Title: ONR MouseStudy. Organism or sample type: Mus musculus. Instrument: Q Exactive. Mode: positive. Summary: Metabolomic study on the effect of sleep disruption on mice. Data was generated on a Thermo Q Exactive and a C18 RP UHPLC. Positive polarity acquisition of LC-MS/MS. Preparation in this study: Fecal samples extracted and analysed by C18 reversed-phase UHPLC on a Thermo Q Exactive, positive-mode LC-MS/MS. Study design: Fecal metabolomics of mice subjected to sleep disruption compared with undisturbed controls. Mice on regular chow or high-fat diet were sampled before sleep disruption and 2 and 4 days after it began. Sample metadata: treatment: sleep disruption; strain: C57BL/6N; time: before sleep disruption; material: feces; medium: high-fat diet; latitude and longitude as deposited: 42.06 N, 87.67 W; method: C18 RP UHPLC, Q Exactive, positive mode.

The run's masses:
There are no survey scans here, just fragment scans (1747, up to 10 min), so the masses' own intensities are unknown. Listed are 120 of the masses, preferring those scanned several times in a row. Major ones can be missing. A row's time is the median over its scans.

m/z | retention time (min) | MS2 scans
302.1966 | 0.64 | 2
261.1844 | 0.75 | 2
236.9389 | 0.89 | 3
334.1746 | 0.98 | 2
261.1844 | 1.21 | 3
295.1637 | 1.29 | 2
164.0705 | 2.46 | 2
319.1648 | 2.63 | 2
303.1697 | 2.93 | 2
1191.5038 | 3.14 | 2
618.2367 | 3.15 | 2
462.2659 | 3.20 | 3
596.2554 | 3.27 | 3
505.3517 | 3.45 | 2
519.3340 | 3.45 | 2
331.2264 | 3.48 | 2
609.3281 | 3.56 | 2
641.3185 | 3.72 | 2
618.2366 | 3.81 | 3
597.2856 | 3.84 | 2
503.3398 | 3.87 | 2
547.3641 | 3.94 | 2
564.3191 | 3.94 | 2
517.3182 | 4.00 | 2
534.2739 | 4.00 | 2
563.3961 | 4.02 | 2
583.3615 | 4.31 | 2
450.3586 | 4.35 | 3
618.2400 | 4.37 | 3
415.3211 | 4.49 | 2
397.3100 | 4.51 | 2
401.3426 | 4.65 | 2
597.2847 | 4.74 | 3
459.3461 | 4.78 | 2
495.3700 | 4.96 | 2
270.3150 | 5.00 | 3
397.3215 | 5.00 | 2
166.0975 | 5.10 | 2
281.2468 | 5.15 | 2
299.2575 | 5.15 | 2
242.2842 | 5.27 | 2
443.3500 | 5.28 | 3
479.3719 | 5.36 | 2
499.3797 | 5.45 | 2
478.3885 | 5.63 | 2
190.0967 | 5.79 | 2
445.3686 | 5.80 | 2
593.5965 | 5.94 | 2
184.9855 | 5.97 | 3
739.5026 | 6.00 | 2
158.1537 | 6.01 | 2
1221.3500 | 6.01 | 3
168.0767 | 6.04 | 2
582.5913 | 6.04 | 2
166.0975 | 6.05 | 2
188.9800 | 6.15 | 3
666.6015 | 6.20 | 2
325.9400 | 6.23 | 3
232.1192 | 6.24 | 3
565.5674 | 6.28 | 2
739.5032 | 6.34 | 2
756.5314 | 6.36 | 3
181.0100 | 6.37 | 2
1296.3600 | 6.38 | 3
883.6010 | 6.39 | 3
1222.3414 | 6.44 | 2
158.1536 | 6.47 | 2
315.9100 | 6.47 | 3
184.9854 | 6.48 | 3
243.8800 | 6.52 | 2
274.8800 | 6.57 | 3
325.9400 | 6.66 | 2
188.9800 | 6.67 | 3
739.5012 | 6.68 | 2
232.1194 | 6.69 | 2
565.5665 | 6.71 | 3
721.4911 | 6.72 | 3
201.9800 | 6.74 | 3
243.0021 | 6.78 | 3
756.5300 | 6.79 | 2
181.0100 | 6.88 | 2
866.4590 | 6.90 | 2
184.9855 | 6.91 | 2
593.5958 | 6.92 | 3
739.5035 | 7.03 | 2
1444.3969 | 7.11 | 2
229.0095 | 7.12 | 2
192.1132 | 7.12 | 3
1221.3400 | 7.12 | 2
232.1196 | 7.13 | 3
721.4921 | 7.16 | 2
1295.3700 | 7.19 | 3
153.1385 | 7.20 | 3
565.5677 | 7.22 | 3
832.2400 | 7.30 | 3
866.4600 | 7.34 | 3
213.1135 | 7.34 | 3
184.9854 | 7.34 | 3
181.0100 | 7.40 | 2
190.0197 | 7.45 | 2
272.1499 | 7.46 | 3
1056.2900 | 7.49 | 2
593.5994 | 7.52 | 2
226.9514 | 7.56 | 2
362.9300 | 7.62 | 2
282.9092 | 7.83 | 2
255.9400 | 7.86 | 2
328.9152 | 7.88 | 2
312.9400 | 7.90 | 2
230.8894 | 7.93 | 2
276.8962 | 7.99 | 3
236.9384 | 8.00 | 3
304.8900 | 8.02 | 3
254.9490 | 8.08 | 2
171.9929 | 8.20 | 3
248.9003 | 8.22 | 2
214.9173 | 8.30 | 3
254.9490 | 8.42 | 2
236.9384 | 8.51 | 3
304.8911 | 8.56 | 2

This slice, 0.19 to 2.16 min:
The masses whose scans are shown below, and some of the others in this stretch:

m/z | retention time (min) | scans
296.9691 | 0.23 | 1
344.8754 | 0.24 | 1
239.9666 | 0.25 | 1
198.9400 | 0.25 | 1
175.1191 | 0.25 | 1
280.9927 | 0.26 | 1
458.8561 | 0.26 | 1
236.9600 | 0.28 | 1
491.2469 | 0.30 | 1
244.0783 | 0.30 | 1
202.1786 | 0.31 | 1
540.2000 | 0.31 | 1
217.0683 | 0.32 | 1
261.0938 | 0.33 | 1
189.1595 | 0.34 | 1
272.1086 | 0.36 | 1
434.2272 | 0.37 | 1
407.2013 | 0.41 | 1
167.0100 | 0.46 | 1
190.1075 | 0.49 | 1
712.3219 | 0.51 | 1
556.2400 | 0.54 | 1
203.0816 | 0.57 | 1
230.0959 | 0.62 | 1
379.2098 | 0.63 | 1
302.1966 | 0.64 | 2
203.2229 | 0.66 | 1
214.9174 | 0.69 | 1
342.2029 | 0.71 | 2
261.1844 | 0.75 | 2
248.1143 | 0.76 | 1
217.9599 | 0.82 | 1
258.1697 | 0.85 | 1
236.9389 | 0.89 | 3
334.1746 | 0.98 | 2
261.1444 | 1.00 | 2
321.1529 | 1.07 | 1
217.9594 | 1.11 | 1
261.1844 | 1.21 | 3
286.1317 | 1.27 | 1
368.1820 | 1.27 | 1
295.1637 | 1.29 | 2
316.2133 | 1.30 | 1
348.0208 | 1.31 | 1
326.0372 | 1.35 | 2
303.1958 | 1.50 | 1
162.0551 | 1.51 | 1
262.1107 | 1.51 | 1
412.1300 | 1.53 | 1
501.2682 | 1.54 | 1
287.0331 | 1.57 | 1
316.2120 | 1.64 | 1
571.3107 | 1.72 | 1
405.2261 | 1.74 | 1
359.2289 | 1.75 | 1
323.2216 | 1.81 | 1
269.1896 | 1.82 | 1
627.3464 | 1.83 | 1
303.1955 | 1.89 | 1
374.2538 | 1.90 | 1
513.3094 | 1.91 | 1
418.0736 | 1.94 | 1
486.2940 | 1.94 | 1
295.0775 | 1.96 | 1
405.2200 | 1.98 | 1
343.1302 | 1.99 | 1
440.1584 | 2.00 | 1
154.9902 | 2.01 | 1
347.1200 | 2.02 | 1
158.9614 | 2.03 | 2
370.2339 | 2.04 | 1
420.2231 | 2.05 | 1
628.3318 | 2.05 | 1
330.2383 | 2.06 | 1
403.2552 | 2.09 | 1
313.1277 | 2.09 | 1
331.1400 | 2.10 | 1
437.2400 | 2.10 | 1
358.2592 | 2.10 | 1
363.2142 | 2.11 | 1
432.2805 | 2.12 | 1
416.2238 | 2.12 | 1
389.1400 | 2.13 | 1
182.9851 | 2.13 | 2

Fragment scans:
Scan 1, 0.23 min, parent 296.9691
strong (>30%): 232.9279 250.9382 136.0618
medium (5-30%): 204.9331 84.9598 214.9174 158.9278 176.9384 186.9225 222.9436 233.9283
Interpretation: Likely inorganic or metal-containing ion.

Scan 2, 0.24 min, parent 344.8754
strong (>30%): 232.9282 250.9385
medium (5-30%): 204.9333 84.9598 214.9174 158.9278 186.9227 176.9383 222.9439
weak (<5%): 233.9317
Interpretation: Likely inorganic or metal-containing ion.

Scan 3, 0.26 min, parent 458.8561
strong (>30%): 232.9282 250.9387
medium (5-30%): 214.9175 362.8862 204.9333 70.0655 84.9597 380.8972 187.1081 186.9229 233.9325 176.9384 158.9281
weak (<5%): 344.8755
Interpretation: Likely inorganic or metal-containing ion.

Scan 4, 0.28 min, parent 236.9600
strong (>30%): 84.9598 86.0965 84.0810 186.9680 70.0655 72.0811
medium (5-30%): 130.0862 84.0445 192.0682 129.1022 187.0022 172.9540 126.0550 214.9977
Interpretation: No confident match or formula.

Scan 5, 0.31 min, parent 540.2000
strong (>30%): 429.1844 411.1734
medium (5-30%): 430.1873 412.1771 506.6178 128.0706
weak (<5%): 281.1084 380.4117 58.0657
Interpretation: Candidate ion formulas, none certain: C32H30NO7+, score 0.21.

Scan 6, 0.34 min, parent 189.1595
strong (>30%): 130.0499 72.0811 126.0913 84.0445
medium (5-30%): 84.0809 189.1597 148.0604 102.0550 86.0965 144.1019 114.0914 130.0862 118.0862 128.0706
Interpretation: The ion is C9H21N2O2+.
Annotated peaks:
72.0811 = C4H10N+ (C5H11NO2 lost)
84.0445 = C4H6NO+
84.0809 = C5H10N+ (C4H11NO2 lost)
86.0965 = C5H12N+ (C4H9NO2 lost)
102.0550 = C4H8NO2+ (C5H13N lost)
114.0914 = C6H12NO+ (C3H9NO lost)
118.0862 = C5H12NO2+ (C4H9N lost)
126.0913 = C7H12NO+
130.0862 = C6H12NO2+ (C3H9N lost)
144.1019 = C7H14NO2+ (C2H7N lost)
189.1597 = C9H21N2O2+ (precursor)

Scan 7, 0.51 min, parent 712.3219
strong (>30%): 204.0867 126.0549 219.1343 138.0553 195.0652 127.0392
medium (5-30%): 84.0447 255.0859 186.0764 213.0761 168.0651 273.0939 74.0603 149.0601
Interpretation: Fragments with one fitting formula: 138.0553 C7H8NO2+, 84.0447 C4H6NO+, 74.0603 C3H8NO+.

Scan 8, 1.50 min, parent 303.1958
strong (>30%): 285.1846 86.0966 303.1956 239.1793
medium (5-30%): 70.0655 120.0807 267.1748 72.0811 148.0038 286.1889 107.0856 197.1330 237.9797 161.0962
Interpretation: Mass differences fit H2O to 285.1846, 2 H2O to 267.1748, CH2O2 + H2O to 239.1793. Fragments with one fitting formula: 107.0856 C8H11+, 86.0966 C5H12N+, 72.0811 C4H10N+, 70.0655 C4H8N+.

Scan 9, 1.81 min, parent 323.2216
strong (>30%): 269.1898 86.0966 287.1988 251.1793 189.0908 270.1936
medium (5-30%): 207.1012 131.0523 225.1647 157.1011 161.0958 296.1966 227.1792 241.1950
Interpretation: Mass differences fit 3 H2O to 269.1898. Fragments with one fitting formula: 86.0966 C5H12N+.

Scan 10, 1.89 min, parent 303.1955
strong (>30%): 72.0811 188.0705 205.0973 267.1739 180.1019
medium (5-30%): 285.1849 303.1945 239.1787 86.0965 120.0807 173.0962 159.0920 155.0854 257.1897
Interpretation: Mass differences fit H2O to 285.1849, 2 H2O to 267.1739, CH2O2 to 257.1897, CH2O2 + H2O to 239.1787. Fragments with one fitting formula: 155.0854 C12H11+, 86.0965 C5H12N+, 72.0811 C4H10N+.

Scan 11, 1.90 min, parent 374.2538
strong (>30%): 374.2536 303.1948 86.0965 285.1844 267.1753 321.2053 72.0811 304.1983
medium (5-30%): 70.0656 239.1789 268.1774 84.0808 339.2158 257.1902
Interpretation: Candidate ion formulas, none certain: C19H36NO6+, score 0.36. Mass differences fit H2O + NH3 to 339.2158. Fragments with one fitting formula: 86.0965 C5H12N+, 84.0808 C5H10N+, 72.0811 C4H10N+, 70.0656 C4H8N+.

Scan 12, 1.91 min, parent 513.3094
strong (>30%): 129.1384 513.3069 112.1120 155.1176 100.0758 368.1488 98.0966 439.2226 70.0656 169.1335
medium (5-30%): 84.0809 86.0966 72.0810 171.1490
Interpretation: Fragments with one fitting formula: 129.1384 C7H17N2+, 112.1120 C7H14N+, 98.0966 C6H12N+, 86.0966 C5H12N+, 84.0809 C5H10N+, 72.0810 C4H10N+, 70.0656 C4H8N+.

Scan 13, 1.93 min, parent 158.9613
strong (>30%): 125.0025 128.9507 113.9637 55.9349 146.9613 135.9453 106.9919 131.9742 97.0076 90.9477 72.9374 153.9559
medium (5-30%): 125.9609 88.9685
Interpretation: Likely salt cluster ion.

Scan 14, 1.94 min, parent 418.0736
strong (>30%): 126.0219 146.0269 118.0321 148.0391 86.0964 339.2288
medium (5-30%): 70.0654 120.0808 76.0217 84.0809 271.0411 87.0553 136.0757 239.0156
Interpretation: Tentative composition C15H20N3O7S2+.
Annotated peaks:
70.0654 = C4H8N+
76.0217 = C2H6NS+
84.0809 = C5H10N+
86.0964 = C5H12N+
87.0553 = C3H7N2O+
118.0321 = C4H8NOS+
120.0808 = C8H10N+
126.0219 = C2H8NO3S+
136.0757 = C8H10NO+
146.0269 = C5H8NO2S+
148.0391 = C8H6NO2+
271.0411 = C7H15N2O5S2+ (C8H5NO2 lost)

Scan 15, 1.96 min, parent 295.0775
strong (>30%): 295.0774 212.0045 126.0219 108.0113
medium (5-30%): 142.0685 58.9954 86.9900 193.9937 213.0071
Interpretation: C10H19N2O4S2+; most likely C10H18N2O4S2 as [M+H]+. No structure assigned.
Chance of each structure for C10H18N2O4S2 [M+H]+:
CCC(C)C1=NC(C(=O)NCCS(=O)(=O)O)CS1: 0.48
none of these: 0.52
Annotated peaks:
58.9954 = C2H3S+
86.9900 = C3H3OS+
108.0113 = C2H6NO2S+ (C8H13NO2S lost)
126.0219 = C2H8NO3S+ (C8H11NOS lost)
142.0685 = C7H12NS+ (C3H7NO4S lost)
193.9937 = C5H8NO3S2+ (C5H11NO lost)
212.0045 = C5H10NO4S2+ (C5H9N lost)
295.0774 = C10H19N2O4S2+ (precursor)

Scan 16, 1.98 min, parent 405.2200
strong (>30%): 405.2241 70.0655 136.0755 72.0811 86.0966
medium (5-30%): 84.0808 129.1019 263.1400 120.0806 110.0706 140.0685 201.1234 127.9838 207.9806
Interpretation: Fragments with one fitting formula: 120.0806 C8H10N+, 110.0706 C5H8N3+, 86.0966 C5H12N+, 84.0808 C5H10N+, 72.0811 C4H10N+, 70.0655 C4H8N+.

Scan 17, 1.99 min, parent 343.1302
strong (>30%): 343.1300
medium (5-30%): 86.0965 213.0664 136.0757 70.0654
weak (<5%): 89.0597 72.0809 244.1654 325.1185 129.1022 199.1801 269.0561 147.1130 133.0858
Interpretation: Candidate ion formulas, none certain: C18H19N2O5+, score 0.19. Mass differences fit H2O to 325.1185. Fragments with one fitting formula: 89.0597 C4H9O2+, 86.0965 C5H12N+, 72.0809 C4H10N+, 70.0654 C4H8N+.

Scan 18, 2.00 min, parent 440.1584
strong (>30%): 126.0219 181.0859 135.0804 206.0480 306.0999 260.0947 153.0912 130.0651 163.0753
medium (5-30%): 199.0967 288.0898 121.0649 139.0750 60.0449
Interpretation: Candidate ion formulas, none certain: C17H30NO10S+, score 0.41. Mass differences fit C6H12O6 to 260.0947. Fragments with one fitting formula: 130.0651 C9H8N+, 60.0449 C2H6NO+.

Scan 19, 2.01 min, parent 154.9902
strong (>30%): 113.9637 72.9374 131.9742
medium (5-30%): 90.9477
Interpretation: Likely inorganic or metal-containing ion.

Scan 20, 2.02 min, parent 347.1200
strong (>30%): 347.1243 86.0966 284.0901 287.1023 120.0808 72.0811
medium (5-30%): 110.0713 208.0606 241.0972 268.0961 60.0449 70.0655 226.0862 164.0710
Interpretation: Fragments with one fitting formula: 120.0808 C8H10N+, 86.0966 C5H12N+, 72.0811 C4H10N+, 70.0655 C4H8N+, 60.0449 C2H6NO+.

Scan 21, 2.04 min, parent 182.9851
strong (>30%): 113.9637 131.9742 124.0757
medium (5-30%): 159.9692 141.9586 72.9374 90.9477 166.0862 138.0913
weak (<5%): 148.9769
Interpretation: Likely inorganic or metal-containing ion.

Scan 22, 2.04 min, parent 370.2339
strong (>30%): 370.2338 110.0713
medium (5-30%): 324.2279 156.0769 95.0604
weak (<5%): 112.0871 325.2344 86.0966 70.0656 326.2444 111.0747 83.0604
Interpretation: Tentative composition C18H32N3O5+.
Annotated peaks:
70.0656 = C4H8N+
83.0604 = C4H7N2+
86.0966 = C5H12N+
95.0604 = C5H7N2+
110.0713 = C5H8N3+
112.0871 = C5H10N3+
156.0769 = C6H10N3O2+
324.2279 = C17H30N3O3+ (CH2O2 lost)
326.2444 = C17H32N3O3+ (CO2 lost)
370.2338 = C18H32N3O5+ (precursor)

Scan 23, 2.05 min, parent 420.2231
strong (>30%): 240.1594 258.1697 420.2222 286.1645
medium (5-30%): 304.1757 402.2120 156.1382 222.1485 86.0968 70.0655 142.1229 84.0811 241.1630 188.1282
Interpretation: Candidate ion formulas, none certain: C19H34NO9+, score 0.87. If C19H34NO9+: assigned ions: 402.2120 C19H32NO8+, 304.1757 C14H26NO6+, 286.1645 C14H24NO5+, 258.1697 C13H24NO4+, 240.1594 C13H22NO3+, 222.1485 C13H20NO2+, 188.1282 C9H18NO3+, 156.1382 C9H18NO+, 142.1229 C8H16NO+, 86.0968 C5H12N+, 84.0811 C5H10N+, 70.0655 C4H8N+. Mass differences fit H2O to 402.2120, C6H10O5 to 258.1697, C6H12O6 to 240.1594.

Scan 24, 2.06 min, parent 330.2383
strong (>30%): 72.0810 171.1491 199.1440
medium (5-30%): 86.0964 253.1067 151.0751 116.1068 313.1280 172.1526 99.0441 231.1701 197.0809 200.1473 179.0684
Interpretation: C16H32N3O4+; most likely C16H31N3O4 as [M+H]+. No structure assigned.
Chance of each structure for C16H31N3O4 [M+H]+:
Val-Val-Leu, CC(C)CC(NC(=O)C(NC(=O)C(N)C(C)C)C(C)C)C(=O)O: 0.29
Val-Val-Ile, CCC(C)C(NC(=O)C(NC(=O)C(N)C(C)C)C(C)C)C(=O)O: 0.18
none of these: 0.53
Annotated peaks:
72.0810 = C4H10N+
86.0964 = C5H12N+
99.0441 = C5H7O2+
116.1068 = C6H14NO+
151.0751 = C9H11O2+
171.1491 = C9H19N2O+ (C7H13NO3 lost)
199.1440 = C10H19N2O2+ (C6H13NO2 lost)
231.1701 = C11H23N2O3+ (C5H9NO lost)

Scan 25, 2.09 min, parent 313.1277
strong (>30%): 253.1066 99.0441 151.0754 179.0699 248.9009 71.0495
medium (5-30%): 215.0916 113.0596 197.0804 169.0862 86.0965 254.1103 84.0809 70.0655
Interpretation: Mass differences fit C2H4O2 to 253.1066, C6H10O5 to 151.0754. Fragments with one fitting formula: 86.0965 C5H12N+, 84.0809 C5H10N+, 71.0495 C4H7O+, 70.0655 C4H8N+.

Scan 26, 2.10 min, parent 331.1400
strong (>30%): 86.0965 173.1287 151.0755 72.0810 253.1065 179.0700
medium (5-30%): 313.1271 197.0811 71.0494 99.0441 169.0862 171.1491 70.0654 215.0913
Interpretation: Tentative composition C15H24ClN2O4+. Another ion of the same compound would help confirm this.
Annotated peaks:
70.0654 = C4H8N+
71.0494 = C4H7O+
72.0810 = C4H10N+
86.0965 = C5H12N+
99.0441 = C5H7O2+
151.0755 = C9H11O2+ (C6H13ClN2O2 lost)
169.0862 = C9H13O3+ (C6H11ClN2O lost)
171.1491 = C9H19N2O+ (C6H5ClO3 lost)
173.1287 = C8H17N2O2+ (C7H7ClO2 lost)
179.0700 = C10H11O3+ (C5H13ClN2O lost)
197.0811 = C10H13O4+ (C5H11ClN2 lost)

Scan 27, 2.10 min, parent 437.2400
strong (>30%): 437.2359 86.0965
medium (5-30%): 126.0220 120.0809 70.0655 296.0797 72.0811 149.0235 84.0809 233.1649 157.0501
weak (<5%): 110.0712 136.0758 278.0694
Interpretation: Fragments with one fitting formula: 120.0809 C8H10N+, 86.0965 C5H12N+, 84.0809 C5H10N+, 72.0811 C4H10N+, 70.0655 C4H8N+.

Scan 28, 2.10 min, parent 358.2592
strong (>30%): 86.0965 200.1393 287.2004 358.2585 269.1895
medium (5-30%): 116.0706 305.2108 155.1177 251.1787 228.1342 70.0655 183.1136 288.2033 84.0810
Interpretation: Tentative composition C19H36NO5+. A better scan would help confirm this.
Annotated peaks:
70.0655 = C4H8N+
84.0810 = C5H10N+
86.0965 = C5H12N+
116.0706 = C5H10NO2+
269.1895 = C19H25O+
287.2004 = C19H27O2+
305.2108 = C19H29O3+ (2 H2O + NH3 lost)
358.2585 = C19H36NO5+ (precursor)

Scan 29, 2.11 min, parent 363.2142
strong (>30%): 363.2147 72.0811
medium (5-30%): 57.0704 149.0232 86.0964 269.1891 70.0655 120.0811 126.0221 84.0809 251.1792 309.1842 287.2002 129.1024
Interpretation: Mass differences fit 3 H2O to 309.1842. Fragments with one fitting formula: 120.0811 C8H10N+, 86.0964 C5H12N+, 84.0809 C5H10N+, 72.0811 C4H10N+, 70.0655 C4H8N+, 57.0704 C4H9+.

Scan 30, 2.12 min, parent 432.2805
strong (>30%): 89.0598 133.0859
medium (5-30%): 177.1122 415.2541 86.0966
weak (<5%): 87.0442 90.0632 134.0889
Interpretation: Likely Nonaethylene glycol, OCCOCCOCCOCCOCCOCCOCCOCCOCCO (C18H38O10, [M+NH4]+).
Chance of each structure for C18H38O10 [M+NH4]+:
Nonaethylene glycol, OCCOCCOCCOCCOCCOCCOCCOCCOCCO: 0.87
none of these: 0.13
Annotated peaks:
87.0442 = C4H7O2+
89.0598 = C4H9O2+
133.0859 = C6H13O3+
177.1122 = C8H17O4+
415.2541 = C18H39O10+ (NH3 lost)

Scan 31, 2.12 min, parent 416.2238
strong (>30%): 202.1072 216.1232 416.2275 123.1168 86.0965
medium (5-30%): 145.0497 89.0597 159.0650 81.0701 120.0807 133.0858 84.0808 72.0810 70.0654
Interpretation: Fragments with one fitting formula: 123.1168 C9H15+, 120.0807 C8H10N+, 89.0597 C4H9O2+, 86.0965 C5H12N+, 84.0808 C5H10N+, 81.0701 C6H9+, 72.0810 C4H10N+, 70.0654 C4H8N+.

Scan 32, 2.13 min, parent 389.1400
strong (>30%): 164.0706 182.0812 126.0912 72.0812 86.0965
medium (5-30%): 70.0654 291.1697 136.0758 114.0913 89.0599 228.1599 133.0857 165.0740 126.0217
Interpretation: Fragments with one fitting formula: 89.0599 C4H9O2+, 86.0965 C5H12N+, 72.0812 C4H10N+, 70.0654 C4H8N+.

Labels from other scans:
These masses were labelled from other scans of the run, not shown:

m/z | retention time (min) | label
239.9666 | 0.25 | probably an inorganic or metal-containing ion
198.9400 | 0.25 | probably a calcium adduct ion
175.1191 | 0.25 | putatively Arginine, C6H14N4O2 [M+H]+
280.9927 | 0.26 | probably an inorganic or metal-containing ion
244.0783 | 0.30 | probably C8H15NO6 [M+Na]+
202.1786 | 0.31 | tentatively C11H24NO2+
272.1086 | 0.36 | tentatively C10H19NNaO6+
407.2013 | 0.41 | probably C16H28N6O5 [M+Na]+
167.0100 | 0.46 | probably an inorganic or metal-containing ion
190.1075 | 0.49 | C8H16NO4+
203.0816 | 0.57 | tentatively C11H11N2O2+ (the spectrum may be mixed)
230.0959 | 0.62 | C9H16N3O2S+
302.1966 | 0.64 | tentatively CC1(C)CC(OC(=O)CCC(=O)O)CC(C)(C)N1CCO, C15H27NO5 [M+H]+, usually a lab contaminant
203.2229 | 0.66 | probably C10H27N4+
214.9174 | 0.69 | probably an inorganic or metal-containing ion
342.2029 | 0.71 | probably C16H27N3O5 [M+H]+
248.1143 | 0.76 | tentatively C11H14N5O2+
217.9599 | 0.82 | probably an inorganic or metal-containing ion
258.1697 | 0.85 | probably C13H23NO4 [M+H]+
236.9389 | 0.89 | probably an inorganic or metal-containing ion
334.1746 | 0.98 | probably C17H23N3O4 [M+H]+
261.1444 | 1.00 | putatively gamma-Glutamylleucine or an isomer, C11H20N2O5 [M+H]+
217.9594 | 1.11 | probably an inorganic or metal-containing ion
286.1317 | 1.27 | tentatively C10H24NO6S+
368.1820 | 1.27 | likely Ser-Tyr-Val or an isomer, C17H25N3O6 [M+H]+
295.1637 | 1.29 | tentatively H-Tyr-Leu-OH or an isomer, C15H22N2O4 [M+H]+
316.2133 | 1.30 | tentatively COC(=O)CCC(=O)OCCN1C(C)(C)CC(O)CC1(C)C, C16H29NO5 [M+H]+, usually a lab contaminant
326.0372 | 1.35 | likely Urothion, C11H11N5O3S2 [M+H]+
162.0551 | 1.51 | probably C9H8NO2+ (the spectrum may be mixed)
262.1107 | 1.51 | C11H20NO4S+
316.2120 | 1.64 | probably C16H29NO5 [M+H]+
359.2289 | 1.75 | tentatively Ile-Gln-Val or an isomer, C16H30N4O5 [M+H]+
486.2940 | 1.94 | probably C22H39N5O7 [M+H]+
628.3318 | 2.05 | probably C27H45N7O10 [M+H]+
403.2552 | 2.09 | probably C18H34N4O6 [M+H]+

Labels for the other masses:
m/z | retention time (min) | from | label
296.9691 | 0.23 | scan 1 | probably an inorganic or metal-containing ion
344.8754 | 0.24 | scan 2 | probably an inorganic or metal-containing ion
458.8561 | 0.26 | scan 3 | probably an inorganic or metal-containing ion
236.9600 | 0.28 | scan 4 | unassigned
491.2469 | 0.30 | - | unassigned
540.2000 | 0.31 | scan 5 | unassigned
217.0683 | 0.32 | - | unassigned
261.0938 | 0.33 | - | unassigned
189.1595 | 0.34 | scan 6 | C9H21N2O2+
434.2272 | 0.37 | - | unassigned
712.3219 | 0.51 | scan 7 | unassigned
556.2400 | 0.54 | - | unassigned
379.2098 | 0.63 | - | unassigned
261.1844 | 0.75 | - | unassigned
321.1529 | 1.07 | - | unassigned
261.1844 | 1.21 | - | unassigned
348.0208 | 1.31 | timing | probably [M+Na]+ of the molecule that gives 326.0372 (likely Urothion)
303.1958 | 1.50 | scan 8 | unassigned
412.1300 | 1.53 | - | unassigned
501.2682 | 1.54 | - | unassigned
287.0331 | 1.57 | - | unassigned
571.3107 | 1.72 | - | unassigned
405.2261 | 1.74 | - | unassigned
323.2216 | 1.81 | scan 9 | unassigned
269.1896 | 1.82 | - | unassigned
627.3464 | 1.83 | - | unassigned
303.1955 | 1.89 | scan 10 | unassigned
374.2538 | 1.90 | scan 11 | unassigned
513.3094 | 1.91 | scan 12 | unassigned
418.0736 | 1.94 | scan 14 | tentatively C15H20N3O7S2+
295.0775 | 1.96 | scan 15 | probably C10H18N2O4S2 [M+H]+
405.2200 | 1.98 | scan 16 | unassigned
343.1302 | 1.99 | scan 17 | unassigned
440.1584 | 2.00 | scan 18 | unassigned
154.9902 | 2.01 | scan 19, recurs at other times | probably an inorganic or metal-containing ion (perhaps background, or a peak's tail)
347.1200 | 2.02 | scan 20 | unassigned
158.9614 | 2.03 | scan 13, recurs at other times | probably a salt cluster ion (perhaps background, or a peak's tail)
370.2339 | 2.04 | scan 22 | tentatively C18H32N3O5+
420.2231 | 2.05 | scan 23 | unassigned
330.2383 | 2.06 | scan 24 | probably C16H31N3O4 [M+H]+
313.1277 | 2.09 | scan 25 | unassigned
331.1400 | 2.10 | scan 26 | tentatively C15H24ClN2O4+
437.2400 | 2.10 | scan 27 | unassigned
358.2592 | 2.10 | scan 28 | tentatively C19H36NO5+
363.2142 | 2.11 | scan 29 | unassigned
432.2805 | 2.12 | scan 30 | likely Nonaethylene glycol, C18H38O10 [M+NH4]+, usually a lab contaminant
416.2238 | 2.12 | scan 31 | unassigned
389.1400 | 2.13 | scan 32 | unassigned
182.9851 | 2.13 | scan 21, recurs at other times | probably an inorganic or metal-containing ion (perhaps background, or a peak's tail)

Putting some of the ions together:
- At 1.35 min, 2 masses probably come from one molecule, likely Urothion (C11H11N5O3S2): 326.0372 [M+H]+ and 348.0208 [M+Na]+.